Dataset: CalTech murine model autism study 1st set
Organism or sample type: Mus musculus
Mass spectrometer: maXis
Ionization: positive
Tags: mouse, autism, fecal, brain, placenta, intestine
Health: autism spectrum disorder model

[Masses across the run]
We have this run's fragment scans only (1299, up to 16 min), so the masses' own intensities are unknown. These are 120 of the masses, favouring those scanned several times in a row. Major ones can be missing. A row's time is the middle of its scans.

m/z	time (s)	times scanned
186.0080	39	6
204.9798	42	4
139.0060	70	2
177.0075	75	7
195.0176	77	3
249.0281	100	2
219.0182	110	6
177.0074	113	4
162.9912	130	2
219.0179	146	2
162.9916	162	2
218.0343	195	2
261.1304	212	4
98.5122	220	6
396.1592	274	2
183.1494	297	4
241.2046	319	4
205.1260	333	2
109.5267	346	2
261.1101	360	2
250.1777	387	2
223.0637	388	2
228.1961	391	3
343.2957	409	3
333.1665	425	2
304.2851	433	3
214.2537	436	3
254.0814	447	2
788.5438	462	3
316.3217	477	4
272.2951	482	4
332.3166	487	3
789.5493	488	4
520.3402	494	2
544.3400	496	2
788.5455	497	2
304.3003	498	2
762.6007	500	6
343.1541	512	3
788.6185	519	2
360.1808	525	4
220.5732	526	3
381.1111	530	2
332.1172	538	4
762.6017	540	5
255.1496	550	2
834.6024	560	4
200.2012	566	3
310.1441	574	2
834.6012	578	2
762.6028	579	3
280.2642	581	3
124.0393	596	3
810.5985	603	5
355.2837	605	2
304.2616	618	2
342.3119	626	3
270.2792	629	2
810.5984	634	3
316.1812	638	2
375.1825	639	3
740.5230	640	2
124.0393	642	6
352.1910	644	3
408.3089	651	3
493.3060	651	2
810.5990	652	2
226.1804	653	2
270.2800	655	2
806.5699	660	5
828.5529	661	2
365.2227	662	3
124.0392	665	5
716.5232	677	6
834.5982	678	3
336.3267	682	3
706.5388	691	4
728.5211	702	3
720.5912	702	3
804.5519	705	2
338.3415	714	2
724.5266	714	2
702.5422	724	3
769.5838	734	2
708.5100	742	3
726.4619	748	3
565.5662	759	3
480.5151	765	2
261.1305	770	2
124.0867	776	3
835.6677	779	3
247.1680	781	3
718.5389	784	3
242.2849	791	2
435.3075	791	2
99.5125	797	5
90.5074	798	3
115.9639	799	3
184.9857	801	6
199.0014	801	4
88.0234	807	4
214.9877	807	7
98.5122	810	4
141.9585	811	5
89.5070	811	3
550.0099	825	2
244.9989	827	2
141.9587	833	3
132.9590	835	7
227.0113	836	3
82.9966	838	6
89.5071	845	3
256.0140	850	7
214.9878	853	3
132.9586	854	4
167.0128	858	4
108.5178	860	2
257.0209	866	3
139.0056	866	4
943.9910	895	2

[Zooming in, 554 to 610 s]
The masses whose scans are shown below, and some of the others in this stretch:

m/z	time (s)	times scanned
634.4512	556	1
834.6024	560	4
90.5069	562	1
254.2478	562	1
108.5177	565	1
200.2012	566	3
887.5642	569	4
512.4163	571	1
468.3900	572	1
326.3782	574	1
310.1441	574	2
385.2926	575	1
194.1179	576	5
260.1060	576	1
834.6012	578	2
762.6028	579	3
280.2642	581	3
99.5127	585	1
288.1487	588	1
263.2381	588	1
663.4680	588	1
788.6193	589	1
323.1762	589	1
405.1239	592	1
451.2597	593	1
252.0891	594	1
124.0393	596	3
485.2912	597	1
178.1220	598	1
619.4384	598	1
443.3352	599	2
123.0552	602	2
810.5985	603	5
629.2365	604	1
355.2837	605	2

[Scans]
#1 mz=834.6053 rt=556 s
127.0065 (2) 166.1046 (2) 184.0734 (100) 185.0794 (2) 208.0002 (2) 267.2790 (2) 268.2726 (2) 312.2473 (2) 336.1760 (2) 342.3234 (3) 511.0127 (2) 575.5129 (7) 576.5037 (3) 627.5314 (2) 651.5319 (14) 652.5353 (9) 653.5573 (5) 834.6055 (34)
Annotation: Likely formula C48H84NO8P ([M+H]+, ion C48H85NO8P+). This scan alone may not settle the call.
Peak formulas, by exact mass:
834.6055 = C48H85NO8P+ (precursor)
184.0734 = C5H15NO4P+

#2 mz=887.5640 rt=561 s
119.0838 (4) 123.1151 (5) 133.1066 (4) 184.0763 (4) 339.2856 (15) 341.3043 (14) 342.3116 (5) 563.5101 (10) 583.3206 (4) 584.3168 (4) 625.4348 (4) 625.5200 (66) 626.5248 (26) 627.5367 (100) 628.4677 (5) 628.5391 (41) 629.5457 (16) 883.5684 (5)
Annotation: Likely formula C47H83O13P ([M+H]+, ion C47H84O13P+). Likely class: Glycerophospholipids.
Peak formulas, by exact mass:
629.5457 = C41H73O4+
627.5367 = C41H71O4+
625.5200 = C41H69O4+
563.5101 = C33H72O4P+
341.3043 = C21H41O3+
339.2856 = C21H39O3+

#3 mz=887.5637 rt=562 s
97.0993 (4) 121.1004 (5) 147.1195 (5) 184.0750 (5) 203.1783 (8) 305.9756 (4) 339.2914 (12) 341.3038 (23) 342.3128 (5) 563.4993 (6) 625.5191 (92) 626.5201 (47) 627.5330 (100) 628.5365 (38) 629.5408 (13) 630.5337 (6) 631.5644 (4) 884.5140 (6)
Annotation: Likely formula C47H83O13P ([M+H]+, ion C47H84O13P+).
Peak formulas, by exact mass:
631.5644 = C41H75O4+
627.5330 = C41H71O4+
563.4993 = C36H67O4+
341.3038 = C21H41O3+
203.1783 = C15H23+
121.1004 = C9H13+

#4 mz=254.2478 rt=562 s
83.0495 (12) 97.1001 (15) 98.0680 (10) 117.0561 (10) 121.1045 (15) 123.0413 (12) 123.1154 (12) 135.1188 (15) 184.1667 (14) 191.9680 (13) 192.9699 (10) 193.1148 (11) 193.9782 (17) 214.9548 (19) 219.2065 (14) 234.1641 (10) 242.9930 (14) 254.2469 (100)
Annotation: Best ion formula, uncertain: C16H32NO+. Much of the strong signal is not assigned to this ion.

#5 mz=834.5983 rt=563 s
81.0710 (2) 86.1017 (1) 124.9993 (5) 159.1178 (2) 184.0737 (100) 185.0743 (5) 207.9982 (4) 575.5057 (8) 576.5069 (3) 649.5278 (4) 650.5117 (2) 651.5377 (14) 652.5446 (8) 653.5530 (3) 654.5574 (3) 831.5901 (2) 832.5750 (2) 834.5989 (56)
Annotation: phosphatidylcholine; PC 40:6; C48H84NO8P; [M+H]+.
Peak formulas, by exact mass:
834.5989 = C48H85NO8P+ (precursor)
124.9993 = C2H6O4P+

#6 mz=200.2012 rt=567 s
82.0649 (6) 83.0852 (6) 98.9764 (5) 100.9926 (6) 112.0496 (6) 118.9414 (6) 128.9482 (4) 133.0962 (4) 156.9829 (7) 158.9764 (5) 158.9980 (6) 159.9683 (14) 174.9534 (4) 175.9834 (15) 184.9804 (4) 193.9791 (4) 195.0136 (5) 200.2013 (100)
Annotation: Best ion formula, uncertain: C12H26NO+. This scan alone may not settle the call.

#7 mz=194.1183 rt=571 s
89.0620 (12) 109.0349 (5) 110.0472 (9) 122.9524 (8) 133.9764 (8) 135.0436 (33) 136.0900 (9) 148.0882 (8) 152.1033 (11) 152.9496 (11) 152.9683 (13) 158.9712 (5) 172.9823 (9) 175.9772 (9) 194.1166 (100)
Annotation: Best ion formula, uncertain: C11H16NO2+. This scan alone may not settle the call.

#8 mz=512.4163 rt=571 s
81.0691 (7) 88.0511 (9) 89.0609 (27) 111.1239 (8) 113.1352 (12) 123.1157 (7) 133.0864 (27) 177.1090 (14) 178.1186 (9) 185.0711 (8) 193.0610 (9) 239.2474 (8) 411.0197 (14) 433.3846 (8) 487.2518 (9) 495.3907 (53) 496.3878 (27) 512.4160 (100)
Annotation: Best ion formula, uncertain: C26H58NO8+. This scan alone may not settle the call.

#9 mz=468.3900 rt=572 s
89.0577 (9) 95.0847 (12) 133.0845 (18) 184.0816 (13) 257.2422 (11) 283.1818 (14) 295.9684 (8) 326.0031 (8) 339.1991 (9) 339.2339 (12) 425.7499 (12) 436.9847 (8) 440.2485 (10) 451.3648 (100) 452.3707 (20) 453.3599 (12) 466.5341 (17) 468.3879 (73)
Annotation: Best ion formula, uncertain: C24H54NO7+. The call may need more than this one scan.

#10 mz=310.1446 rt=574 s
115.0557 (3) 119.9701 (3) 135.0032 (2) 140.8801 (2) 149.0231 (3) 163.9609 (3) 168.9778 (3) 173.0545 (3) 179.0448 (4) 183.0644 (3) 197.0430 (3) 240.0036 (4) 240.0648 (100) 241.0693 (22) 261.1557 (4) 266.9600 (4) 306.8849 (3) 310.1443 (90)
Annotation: Likely formula C19H19NO3 ([M+H]+, ion C19H20NO3+). This scan alone may not settle the call.
Peak formulas, by exact mass:
310.1443 = C19H20NO3+ (precursor)
240.0648 = C14H10NO3+ loss of C5H10

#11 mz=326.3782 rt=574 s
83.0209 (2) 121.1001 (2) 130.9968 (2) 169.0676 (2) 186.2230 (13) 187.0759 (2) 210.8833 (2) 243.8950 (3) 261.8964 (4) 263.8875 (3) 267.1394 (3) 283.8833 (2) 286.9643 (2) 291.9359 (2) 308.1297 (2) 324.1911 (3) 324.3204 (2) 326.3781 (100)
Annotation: Best ion formula, uncertain: C22H48N+.

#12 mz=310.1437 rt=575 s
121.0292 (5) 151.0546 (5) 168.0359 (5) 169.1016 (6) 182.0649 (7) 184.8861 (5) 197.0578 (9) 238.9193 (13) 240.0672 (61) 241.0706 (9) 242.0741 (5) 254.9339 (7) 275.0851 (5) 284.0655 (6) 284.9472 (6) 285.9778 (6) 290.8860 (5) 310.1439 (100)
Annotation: Best ion formula, uncertain: C19H20NO3+. This scan alone may not settle the call.

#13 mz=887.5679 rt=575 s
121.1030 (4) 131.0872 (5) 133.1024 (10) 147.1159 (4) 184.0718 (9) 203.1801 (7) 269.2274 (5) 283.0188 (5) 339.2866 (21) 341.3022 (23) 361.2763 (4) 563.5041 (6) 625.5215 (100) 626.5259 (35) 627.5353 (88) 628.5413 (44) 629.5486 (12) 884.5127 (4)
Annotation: Best ion formula, uncertain: C47H84O13P+.
Peak formulas, by exact mass:
629.5486 = C41H73O4+
627.5353 = C41H71O4+
563.5041 = C36H67O4+
341.3022 = C21H41O3+
339.2866 = C21H39O3+
283.0188 = C8H12O9P+
269.2274 = C20H29+
203.1801 = C15H23+
147.1159 = C11H15+

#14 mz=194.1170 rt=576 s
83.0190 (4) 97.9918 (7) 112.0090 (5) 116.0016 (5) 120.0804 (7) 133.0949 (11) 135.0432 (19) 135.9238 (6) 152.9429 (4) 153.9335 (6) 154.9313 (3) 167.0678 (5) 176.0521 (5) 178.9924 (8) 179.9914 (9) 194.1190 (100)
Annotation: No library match. No formula scored well. Losses from the precursor: C3H9N to 135.0432.

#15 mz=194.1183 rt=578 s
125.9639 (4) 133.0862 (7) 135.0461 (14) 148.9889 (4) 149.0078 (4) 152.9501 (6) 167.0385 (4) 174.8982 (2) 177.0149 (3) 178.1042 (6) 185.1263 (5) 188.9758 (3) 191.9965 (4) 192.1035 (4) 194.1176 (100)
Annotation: Best ion formula, uncertain: C11H16NO2+. This scan alone may not settle the call.

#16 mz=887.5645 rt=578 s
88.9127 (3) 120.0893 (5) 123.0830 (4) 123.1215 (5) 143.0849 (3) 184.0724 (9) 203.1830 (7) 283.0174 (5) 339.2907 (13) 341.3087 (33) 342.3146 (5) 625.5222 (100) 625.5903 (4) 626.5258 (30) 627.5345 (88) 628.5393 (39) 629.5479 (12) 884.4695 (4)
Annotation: Best ion formula, uncertain: C47H84O13P+.

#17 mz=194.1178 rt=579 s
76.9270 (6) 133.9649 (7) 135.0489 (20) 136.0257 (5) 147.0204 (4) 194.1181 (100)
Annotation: Best ion formula, uncertain: C11H16NO2+.

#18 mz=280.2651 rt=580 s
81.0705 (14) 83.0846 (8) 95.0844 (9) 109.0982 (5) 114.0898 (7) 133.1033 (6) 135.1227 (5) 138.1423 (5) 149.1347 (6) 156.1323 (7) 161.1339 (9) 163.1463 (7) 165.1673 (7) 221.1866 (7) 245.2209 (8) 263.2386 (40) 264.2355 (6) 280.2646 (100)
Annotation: Best ion formula, uncertain: C18H34NO+.

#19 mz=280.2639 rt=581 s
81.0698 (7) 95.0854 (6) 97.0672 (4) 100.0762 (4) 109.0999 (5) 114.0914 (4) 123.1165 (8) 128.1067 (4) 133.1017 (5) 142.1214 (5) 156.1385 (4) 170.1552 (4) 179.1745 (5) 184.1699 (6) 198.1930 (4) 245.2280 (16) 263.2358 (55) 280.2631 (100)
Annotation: Likely the lipid FA 18:2 amide (C18H33NO, [M+H]+).
Peak formulas, by exact mass:
280.2631 = C18H34NO+ (precursor)
263.2358 = C18H31O+ loss of NH3
184.1699 = C11H22NO+ loss of C7H12
156.1385 = C9H18NO+ loss of C9H16
142.1214 = C8H16NO+ loss of C10H18
133.1017 = C10H13+
128.1067 = C7H14NO+ loss of C11H20
123.1165 = C9H15+ loss of C9H19NO
114.0914 = C6H12NO+ loss of C12H22
109.0999 = C8H13+ loss of C10H21NO
100.0762 = C5H10NO+ loss of C13H24
95.0854 = C7H11+ loss of C11H23NO
81.0698 = C6H9+ loss of C12H25NO

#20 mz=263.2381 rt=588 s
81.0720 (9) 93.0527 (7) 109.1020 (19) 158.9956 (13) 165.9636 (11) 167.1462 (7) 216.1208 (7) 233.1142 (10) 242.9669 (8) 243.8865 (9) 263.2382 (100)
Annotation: Ion formula C18H31O+; adduct and structure open. This scan alone may not settle the call.

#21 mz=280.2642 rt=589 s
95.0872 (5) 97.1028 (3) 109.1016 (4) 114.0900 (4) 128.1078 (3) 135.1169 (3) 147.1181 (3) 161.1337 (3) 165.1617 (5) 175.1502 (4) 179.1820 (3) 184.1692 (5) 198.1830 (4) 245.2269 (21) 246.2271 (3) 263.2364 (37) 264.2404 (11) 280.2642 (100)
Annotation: A weak lead: FA 18:2 amide, C18H33NO, [M+H]+.
Peak formulas, by exact mass:
280.2642 = C18H34NO+ (precursor)
263.2364 = C18H31O+ loss of NH3
245.2269 = C18H29+ loss of H2O + NH3
184.1692 = C11H22NO+ loss of C7H12
135.1169 = C10H15+ loss of C8H19NO
114.0900 = C6H12NO+ loss of C12H22
109.1016 = C8H13+ loss of C10H21NO

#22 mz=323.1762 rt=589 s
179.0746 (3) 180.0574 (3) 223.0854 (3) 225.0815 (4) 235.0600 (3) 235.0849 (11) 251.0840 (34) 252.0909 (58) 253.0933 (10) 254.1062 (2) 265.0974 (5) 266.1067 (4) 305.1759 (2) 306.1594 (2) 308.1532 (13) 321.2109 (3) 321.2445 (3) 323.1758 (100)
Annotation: Ion formula C20H23N2O2+; adduct and structure open. This scan alone may not settle the call.

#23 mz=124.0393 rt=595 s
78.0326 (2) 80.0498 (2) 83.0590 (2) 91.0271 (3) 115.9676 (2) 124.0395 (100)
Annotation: Ion formula C6H6NO2+; adduct and structure open.

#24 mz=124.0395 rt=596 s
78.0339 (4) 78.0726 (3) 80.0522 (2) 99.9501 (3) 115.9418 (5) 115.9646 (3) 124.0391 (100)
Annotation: Likely formula C6H5NO2 ([M+H]+, ion C6H6NO2+).

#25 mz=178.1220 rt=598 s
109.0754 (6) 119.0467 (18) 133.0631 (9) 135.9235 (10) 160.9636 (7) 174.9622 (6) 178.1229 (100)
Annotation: Best ion formula, uncertain: C11H16NO+.

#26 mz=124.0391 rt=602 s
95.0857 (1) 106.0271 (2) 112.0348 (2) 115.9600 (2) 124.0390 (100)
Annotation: Best ion formula, uncertain: C6H6NO2+. This scan alone may not settle the call.

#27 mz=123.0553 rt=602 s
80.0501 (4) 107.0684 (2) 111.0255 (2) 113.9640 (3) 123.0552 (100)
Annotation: Likely formula C6H6N2O ([M+H]+, ion C6H7N2O+).

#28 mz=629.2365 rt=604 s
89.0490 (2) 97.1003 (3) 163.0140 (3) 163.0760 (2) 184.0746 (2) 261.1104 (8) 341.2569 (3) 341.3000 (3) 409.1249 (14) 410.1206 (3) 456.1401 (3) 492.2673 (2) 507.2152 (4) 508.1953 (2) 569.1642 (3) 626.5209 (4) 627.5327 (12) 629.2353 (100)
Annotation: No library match. No formula scored well.

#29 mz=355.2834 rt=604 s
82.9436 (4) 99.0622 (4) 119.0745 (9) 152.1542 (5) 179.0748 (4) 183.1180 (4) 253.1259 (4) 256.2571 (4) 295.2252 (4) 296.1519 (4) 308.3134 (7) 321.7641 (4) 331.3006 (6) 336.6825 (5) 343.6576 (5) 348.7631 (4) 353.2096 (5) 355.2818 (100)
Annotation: Best ion formula, uncertain: C21H39O4+. This scan alone may not settle the call.

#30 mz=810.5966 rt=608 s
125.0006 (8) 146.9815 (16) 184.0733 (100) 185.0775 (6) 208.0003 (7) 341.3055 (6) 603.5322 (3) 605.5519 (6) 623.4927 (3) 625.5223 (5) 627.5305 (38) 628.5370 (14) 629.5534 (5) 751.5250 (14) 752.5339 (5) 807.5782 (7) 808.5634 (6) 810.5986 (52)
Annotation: Ion formula C44H86NNaO8P+; adduct and structure open.
Peak formulas, by exact mass:
810.5986 = C44H86NNaO8P+ (precursor)
751.5250 = C41H77NaO8P+ loss of C3H9N
341.3055 = C21H41O3+
146.9815 = C2H5NaO4P+

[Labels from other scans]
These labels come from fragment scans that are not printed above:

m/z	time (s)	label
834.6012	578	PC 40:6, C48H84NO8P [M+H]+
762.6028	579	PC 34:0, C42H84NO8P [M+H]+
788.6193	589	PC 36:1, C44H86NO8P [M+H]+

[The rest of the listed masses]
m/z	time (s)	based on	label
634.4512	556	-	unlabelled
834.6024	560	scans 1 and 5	PC 40:6, C48H84NO8P [M+H]+
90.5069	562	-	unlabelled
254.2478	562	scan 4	tentatively C16H32NO+ (the spectrum may be mixed)
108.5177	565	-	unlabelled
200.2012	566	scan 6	tentatively C12H26NO+
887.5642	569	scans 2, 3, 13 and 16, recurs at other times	probably C47H83O13P [M+H]+ (perhaps background, or a peak's tail)
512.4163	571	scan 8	tentatively C26H58NO8+
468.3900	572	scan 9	tentatively C24H54NO7+
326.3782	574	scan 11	tentatively C22H48N+
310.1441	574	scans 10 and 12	probably C19H19NO3 [M+H]+
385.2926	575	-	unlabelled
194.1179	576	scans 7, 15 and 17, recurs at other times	tentatively C11H16NO2+ (perhaps background, or a peak's tail)
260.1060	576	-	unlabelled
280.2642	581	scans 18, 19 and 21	likely FA 18:2 amide, C18H33NO [M+H]+
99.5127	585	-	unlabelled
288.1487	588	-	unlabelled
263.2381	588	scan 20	probably C18H31O+
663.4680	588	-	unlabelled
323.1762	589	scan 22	probably C20H23N2O2+
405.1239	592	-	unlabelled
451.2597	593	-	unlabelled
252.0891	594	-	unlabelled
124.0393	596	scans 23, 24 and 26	probably C6H5NO2 [M+H]+
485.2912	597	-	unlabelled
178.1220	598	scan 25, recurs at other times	tentatively C11H16NO+ (perhaps background, or a peak's tail)
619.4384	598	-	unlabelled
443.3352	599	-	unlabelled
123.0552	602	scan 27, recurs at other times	probably C6H6N2O [M+H]+ (perhaps background, or a peak's tail)
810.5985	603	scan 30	C44H86NNaO8P+
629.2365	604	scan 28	unlabelled
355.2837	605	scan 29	tentatively C21H39O4+